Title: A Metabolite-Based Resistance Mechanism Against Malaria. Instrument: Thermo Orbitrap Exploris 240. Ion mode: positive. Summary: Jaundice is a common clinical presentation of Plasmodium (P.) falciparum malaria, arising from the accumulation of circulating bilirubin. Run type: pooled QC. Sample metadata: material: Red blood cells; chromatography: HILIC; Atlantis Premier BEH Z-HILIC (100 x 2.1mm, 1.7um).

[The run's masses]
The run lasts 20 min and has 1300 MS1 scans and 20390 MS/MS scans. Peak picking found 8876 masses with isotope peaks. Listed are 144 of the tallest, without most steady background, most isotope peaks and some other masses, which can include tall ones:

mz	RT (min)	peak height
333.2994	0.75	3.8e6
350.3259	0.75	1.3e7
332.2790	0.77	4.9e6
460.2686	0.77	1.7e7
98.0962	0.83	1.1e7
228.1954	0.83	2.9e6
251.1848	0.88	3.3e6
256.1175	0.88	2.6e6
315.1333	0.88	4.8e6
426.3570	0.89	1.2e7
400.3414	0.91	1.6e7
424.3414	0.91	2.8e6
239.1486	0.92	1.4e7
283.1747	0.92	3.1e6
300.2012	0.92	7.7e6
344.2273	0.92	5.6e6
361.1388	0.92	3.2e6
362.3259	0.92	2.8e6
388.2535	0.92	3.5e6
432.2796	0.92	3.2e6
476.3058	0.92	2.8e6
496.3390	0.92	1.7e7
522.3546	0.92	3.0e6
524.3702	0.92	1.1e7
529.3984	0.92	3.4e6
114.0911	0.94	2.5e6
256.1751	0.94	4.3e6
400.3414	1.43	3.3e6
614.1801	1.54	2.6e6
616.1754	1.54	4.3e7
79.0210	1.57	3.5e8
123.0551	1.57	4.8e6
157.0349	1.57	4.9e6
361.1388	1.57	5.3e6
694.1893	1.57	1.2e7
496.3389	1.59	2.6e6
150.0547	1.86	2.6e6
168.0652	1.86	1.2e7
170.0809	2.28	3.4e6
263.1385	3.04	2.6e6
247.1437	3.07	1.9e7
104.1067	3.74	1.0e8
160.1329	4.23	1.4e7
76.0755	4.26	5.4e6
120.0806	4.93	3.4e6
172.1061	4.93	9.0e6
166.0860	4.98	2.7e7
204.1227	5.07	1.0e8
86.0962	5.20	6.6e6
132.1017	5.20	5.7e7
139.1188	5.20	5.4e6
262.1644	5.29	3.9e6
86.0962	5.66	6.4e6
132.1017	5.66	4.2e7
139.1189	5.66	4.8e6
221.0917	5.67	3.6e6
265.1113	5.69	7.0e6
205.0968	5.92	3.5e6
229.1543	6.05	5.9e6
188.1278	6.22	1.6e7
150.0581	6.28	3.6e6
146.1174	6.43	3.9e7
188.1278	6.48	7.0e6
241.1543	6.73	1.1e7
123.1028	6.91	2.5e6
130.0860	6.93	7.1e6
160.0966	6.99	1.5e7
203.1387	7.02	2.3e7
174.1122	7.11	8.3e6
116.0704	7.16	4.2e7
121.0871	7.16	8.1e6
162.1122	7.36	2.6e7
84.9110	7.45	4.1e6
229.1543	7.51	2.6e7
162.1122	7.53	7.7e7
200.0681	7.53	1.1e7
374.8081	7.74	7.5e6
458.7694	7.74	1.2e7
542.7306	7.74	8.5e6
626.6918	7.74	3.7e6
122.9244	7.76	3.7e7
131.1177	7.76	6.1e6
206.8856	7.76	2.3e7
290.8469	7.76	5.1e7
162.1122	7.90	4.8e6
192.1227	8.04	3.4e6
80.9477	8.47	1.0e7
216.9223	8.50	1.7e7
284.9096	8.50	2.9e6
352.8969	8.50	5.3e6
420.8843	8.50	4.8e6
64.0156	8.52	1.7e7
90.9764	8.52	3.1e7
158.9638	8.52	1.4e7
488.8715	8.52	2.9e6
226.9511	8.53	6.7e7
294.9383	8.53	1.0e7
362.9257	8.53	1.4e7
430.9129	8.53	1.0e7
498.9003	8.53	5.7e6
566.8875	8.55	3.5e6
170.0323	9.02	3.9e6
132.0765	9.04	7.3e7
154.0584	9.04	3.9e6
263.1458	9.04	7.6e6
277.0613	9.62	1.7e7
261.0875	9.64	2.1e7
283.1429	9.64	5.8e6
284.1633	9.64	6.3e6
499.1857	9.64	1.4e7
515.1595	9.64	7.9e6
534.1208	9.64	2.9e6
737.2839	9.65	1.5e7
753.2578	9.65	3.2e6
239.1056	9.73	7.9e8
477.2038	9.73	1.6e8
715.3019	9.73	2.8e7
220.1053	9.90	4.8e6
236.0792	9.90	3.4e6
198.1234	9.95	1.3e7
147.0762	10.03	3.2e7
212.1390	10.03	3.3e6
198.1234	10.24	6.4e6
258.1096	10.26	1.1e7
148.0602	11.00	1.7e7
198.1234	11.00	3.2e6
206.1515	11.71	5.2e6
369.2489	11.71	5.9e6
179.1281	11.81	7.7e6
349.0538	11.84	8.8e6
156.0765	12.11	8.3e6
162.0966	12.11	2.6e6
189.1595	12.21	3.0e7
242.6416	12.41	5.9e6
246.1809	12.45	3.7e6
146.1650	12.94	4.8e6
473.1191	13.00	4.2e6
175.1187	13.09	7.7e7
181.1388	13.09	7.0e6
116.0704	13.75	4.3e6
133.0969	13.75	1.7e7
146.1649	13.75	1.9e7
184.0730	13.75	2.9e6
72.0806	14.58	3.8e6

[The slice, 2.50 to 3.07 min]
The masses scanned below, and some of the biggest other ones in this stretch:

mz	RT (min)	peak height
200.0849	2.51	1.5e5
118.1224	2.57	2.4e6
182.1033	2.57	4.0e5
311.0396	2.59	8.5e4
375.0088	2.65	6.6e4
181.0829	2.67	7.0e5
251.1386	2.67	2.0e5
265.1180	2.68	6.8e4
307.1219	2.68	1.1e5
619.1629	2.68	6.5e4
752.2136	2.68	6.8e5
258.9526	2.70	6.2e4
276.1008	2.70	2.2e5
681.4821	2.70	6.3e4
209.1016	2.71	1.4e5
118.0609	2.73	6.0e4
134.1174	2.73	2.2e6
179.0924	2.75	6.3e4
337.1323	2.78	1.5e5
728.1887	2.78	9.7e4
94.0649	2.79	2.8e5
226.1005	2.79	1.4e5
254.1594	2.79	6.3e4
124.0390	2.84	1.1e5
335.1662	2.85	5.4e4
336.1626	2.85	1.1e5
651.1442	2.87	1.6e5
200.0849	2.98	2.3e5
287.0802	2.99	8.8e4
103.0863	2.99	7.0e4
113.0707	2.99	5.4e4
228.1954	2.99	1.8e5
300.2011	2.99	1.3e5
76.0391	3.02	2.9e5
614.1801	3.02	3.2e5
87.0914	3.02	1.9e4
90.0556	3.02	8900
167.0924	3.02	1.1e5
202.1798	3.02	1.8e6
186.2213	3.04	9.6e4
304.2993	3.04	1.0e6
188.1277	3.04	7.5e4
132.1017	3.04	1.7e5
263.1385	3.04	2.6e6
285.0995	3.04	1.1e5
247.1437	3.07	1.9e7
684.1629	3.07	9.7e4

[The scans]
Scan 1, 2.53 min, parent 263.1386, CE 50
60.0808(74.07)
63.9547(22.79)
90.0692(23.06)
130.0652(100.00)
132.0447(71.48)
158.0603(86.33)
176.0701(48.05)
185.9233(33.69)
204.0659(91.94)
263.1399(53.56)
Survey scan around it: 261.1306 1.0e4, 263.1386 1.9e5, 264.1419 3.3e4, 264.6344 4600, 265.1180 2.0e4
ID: Ion formula C14H19N2O3+; adduct and structure open.
Peak assignments:
- 60.0808 C3H10N+
- 130.0652 C9H8N+ (loss of C5H11NO3)
- 132.0447 C8H6NO+ (loss of C6H13NO2)
- 158.0603 C10H8NO+ (loss of C4H11NO2)
- 176.0701 C10H10NO2+ (loss of C4H9NO)
- 204.0659 C11H10NO3+ (loss of C3H9N)
- 263.1399 precursor

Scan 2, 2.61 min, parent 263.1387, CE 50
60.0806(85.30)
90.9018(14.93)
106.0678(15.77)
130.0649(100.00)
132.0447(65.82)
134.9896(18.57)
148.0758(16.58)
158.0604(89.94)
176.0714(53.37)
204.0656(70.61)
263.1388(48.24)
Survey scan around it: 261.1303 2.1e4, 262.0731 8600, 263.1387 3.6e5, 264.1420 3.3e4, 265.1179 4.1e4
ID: Ion formula C14H19N2O3+; adduct and structure open.
Peak assignments:
- 60.0806 C3H10N+
- 130.0649 C9H8N+ (loss of C5H11NO3)
- 132.0447 C8H6NO+ (loss of C6H13NO2)
- 148.0758 C9H10NO+ (loss of C5H9NO2)
- 158.0604 C10H8NO+ (loss of C4H11NO2)
- 176.0714 C10H10NO2+ (loss of C4H9NO)
- 204.0656 C11H10NO3+ (loss of C3H9N)
- 263.1388 precursor

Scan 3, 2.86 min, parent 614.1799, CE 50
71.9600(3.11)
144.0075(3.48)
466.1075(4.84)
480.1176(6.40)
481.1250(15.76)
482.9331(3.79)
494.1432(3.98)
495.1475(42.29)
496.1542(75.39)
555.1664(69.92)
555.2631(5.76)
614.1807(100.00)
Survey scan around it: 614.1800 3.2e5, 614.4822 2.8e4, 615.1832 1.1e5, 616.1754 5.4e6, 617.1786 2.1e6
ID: Unassigned.

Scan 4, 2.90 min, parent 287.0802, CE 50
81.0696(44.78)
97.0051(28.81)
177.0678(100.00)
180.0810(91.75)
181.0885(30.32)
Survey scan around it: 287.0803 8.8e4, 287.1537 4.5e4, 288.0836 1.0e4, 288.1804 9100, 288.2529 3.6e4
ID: Likely formula C9H20O6P2 ([M+H]+, ion C9H21O6P2+).
Peak assignments:
- 81.0696 C6H9+
- 97.0051 CH6O3P+ (loss of C8H15O3P)
- 177.0678 C7H14O3P+ (loss of C2H7O3P)
Possible structures for C9H20O6P2 [M+H]+ (probability):
- CCC1(COP(C)(=O)OC)COP(C)(=O)OC1: 0.38
- something else: 0.62

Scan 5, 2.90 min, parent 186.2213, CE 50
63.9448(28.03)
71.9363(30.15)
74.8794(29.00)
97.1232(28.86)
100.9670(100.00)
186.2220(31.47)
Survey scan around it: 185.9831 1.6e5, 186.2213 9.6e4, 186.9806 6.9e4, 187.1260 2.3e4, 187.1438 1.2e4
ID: Ion formula probably C12H28N+. Much of the strong signal is not assigned to this ion. The spectrum may be mixed.

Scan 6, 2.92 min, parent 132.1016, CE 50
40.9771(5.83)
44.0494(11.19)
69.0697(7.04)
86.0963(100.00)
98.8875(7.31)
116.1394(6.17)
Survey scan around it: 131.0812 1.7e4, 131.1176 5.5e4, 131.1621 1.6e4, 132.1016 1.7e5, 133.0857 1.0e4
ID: Likely Leucine, CC(C)CC(N)C(=O)O or a close isomer (C6H13NO2, [M+H]+). Class: Carboxylic acids and derivatives.
Peak assignments:
- 44.0494 C2H6N+ (loss of C4H8O2)
- 69.0697 C5H9+ (loss of CH5NO2)
- 86.0963 C5H12N+ (loss of CH2O2)

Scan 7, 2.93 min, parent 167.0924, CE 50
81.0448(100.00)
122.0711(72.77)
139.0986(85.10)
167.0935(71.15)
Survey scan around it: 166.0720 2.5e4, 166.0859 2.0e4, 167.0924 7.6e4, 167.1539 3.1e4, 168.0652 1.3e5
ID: Tentatively 4-amino-5-formamidomethyl-2-methylpyrimidine, Cc1ncc(CNC=O)c(N)n1 (C7H10N4O, [M+H]+).
Peak assignments:
- 81.0448 C4H5N2+ (loss of C3H6N2O)
- 122.0711 C6H8N3+ (loss of CH3NO)
- 139.0986 C6H11N4+ (loss of CO)
- 167.0935 precursor
Possible structures for C7H10N4O [M+H]+ (probability):
- 4-amino-5-formamidomethyl-2-methylpyrimidine, Cc1ncc(CNC=O)c(N)n1: 0.65
- something else: 0.35

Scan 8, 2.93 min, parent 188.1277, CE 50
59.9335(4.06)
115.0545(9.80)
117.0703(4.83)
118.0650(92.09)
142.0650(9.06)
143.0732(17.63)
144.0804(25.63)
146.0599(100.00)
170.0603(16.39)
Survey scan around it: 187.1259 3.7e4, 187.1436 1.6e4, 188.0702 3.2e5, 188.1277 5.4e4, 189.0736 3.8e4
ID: Ion formula C9H18NO3+; adduct and structure open. This scan alone may not settle the call. Much of the strong signal is not assigned to this ion. The spectrum may be mixed.

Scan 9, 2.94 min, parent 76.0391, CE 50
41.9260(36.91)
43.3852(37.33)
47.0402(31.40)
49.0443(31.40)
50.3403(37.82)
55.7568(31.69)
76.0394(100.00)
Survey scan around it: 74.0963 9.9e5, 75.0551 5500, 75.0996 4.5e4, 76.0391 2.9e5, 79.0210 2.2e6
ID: Ion formula probably C2H6NO2+. Much of the strong signal is not assigned to this ion.

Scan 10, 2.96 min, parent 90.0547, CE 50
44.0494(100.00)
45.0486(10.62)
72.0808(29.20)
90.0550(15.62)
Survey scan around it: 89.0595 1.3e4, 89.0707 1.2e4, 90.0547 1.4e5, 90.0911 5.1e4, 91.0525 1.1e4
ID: Tentatively Alanine, CC(N)C(=O)O (C3H7NO2, [M+H]+). Class: Carboxylic acids and derivatives.
Peak assignments:
- 44.0494 C2H6N+ (loss of CH2O2)
- 90.0550 precursor
Possible structures for C3H7NO2 [M+H]+ (probability):
- Alanine, CC(N)C(=O)O: 0.51
- Sarcosine, CNCC(=O)O: 0.13
- something else: 0.36

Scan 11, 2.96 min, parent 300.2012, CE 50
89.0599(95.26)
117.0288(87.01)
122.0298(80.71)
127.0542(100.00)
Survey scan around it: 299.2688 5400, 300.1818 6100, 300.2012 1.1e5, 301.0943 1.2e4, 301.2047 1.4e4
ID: Ion formula probably C12H30NO7+. Another ion of the same compound would help confirm this.
Peak assignments:
- 89.0599 C4H9O2+
- 127.0542 C10H7+

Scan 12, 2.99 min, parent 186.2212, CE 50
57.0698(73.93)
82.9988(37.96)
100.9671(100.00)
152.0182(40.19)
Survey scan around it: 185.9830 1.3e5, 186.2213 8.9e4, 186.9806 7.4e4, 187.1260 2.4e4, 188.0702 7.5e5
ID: Ion formula probably C12H28N+. Much of the strong signal is not assigned to this ion. The spectrum may be mixed.

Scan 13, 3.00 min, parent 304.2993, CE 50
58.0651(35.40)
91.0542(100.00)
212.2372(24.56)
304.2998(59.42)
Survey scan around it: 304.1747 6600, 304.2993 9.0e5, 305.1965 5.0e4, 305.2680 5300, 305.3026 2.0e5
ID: Ion formula C21H38N+; adduct and structure open.
Peak assignments:
- 58.0651 C3H8N+
- 91.0542 C7H7+
- 212.2372 C14H30N+ (loss of C7H8)
- 304.2998 precursor

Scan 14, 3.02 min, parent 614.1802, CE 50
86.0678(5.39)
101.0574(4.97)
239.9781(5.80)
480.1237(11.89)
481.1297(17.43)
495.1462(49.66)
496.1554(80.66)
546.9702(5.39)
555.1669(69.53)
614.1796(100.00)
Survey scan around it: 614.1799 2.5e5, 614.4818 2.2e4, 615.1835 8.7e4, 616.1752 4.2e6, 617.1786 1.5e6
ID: Tentative formulas, best first: C37H28NO8+ 0.29.

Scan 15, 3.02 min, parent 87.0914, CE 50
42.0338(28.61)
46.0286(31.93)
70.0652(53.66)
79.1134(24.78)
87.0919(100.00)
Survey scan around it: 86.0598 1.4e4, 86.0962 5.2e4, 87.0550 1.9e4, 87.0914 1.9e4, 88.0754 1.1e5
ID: Likely formula C4H10N2 ([M+H]+, ion C4H11N2+).
Peak assignments:
- 42.0338 C2H4N+ (loss of C2H7N)
- 70.0652 C4H8N+ (loss of NH3)
- 87.0919 precursor

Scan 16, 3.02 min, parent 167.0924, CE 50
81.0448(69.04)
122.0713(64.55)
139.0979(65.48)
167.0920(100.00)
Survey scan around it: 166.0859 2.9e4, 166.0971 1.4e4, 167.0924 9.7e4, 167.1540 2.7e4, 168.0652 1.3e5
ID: Tentatively 4-amino-5-formamidomethyl-2-methylpyrimidine, Cc1ncc(CNC=O)c(N)n1 (C7H10N4O, [M+H]+).
Peak assignments:
- 81.0448 C4H5N2+ (loss of C3H6N2O)
- 122.0713 C6H8N3+ (loss of CH3NO)
- 139.0979 C6H11N4+ (loss of CO)
- 167.0920 precursor
Possible structures for C7H10N4O [M+H]+ (probability):
- 4-amino-5-formamidomethyl-2-methylpyrimidine, Cc1ncc(CNC=O)c(N)n1: 0.65
- something else: 0.35

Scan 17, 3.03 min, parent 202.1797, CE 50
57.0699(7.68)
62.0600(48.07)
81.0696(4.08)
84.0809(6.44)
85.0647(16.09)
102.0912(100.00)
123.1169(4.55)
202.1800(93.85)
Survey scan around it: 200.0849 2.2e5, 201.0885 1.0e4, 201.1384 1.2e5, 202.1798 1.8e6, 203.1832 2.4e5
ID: Putatively 4-Hydroxy-1-(2-hydroxyethyl)-2,2,6,6-tetramethylpiperidine (C11H23NO2, [M+H]+): CC1(C)CC(O)CC(C)(C)N1CCO Isomers are not excluded.
Peak assignments:
- 57.0699 C4H9+ (loss of C7H15NO2)
- 62.0600 C2H8NO+ (loss of C9H16O)
- 81.0696 C6H9+
- 84.0809 C5H10N+ tetrahydropyridinium (piperidine type)
- 85.0647 C5H9O+ (loss of C6H15NO)
- 102.0912 C5H12NO+ (loss of C6H12O)
- 123.1169 C9H15+
- 202.1800 precursor

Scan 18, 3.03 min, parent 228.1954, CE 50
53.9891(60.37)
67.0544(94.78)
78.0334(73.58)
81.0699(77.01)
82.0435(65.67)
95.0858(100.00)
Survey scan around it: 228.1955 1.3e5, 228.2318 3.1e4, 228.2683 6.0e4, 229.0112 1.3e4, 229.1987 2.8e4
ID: Ion formula C13H26NO2+; adduct and structure open.
Peak assignments:
- 67.0544 C5H7+ (loss of C8H19NO2)
- 78.0334 C5H4N+
- 81.0699 C6H9+ (loss of C7H17NO2)
- 95.0858 C7H11+ (loss of C6H15NO2)

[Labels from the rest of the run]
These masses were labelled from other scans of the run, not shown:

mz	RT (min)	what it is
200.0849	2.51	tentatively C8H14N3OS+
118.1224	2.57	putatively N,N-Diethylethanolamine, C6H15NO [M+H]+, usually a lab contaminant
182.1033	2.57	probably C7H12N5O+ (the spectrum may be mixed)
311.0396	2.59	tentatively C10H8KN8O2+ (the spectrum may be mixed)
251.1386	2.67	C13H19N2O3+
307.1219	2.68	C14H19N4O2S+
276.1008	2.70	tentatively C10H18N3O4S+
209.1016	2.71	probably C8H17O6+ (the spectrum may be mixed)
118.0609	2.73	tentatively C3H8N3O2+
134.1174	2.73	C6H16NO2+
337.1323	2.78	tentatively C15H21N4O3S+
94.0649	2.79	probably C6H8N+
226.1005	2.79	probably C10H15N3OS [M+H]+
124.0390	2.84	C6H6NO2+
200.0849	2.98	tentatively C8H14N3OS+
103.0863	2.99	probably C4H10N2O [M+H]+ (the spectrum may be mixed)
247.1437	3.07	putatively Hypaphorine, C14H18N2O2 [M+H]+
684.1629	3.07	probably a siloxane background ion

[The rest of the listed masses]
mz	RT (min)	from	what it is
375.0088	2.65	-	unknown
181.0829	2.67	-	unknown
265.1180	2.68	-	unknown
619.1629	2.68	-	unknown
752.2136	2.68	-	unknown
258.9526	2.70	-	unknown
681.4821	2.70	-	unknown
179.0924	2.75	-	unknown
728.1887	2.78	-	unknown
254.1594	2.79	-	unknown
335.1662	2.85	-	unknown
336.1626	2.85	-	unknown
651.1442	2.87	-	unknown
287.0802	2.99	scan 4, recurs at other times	probably C9H20O6P2 [M+H]+ (perhaps background, or a peak's tail)
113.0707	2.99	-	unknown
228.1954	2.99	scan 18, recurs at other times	C13H26NO2+ (perhaps background, or a peak's tail)
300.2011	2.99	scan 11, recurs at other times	tentatively C12H30NO7+ (perhaps background, or a peak's tail)
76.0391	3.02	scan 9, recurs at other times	tentatively C2H6NO2+ (the spectrum may be mixed) (perhaps background, or a peak's tail)
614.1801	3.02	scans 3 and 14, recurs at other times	unknown (perhaps background, or a peak's tail)
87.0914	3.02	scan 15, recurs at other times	probably C4H10N2 [M+H]+ (perhaps background, or a peak's tail)
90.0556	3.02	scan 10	tentatively Alanine, C3H7NO2 [M+H]+
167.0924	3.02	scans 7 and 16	tentatively 4-amino-5-formamidomethyl-2-methylpyrimidine, C7H10N4O [M+H]+
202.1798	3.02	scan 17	putatively 4-Hydroxy-1-(2-hydroxyethyl)-2,2,6,6-tetramethylpiperidine, C11H23NO2 [M+H]+, usually a lab contaminant
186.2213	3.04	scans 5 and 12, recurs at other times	tentatively C12H28N+ (the spectrum may be mixed) (perhaps background, or a peak's tail)
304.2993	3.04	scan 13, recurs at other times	C21H38N+ (perhaps background, or a peak's tail)
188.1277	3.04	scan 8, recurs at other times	probably C9H18NO3+ (the spectrum may be mixed) (perhaps background, or a peak's tail)
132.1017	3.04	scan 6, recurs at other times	likely Leucine or an isomer, C6H13NO2 [M+H]+ (perhaps background, or a peak's tail)
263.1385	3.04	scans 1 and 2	C14H19N2O3+
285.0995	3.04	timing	probably [M+K]+ of the molecule that gives 247.1437 (putatively Hypaphorine)

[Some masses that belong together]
- At 3.07 min, 2 masses probably come from one molecule, putatively Hypaphorine (C14H18N2O2): 247.1437 [M+H]+ and 285.0995 [M+K]+.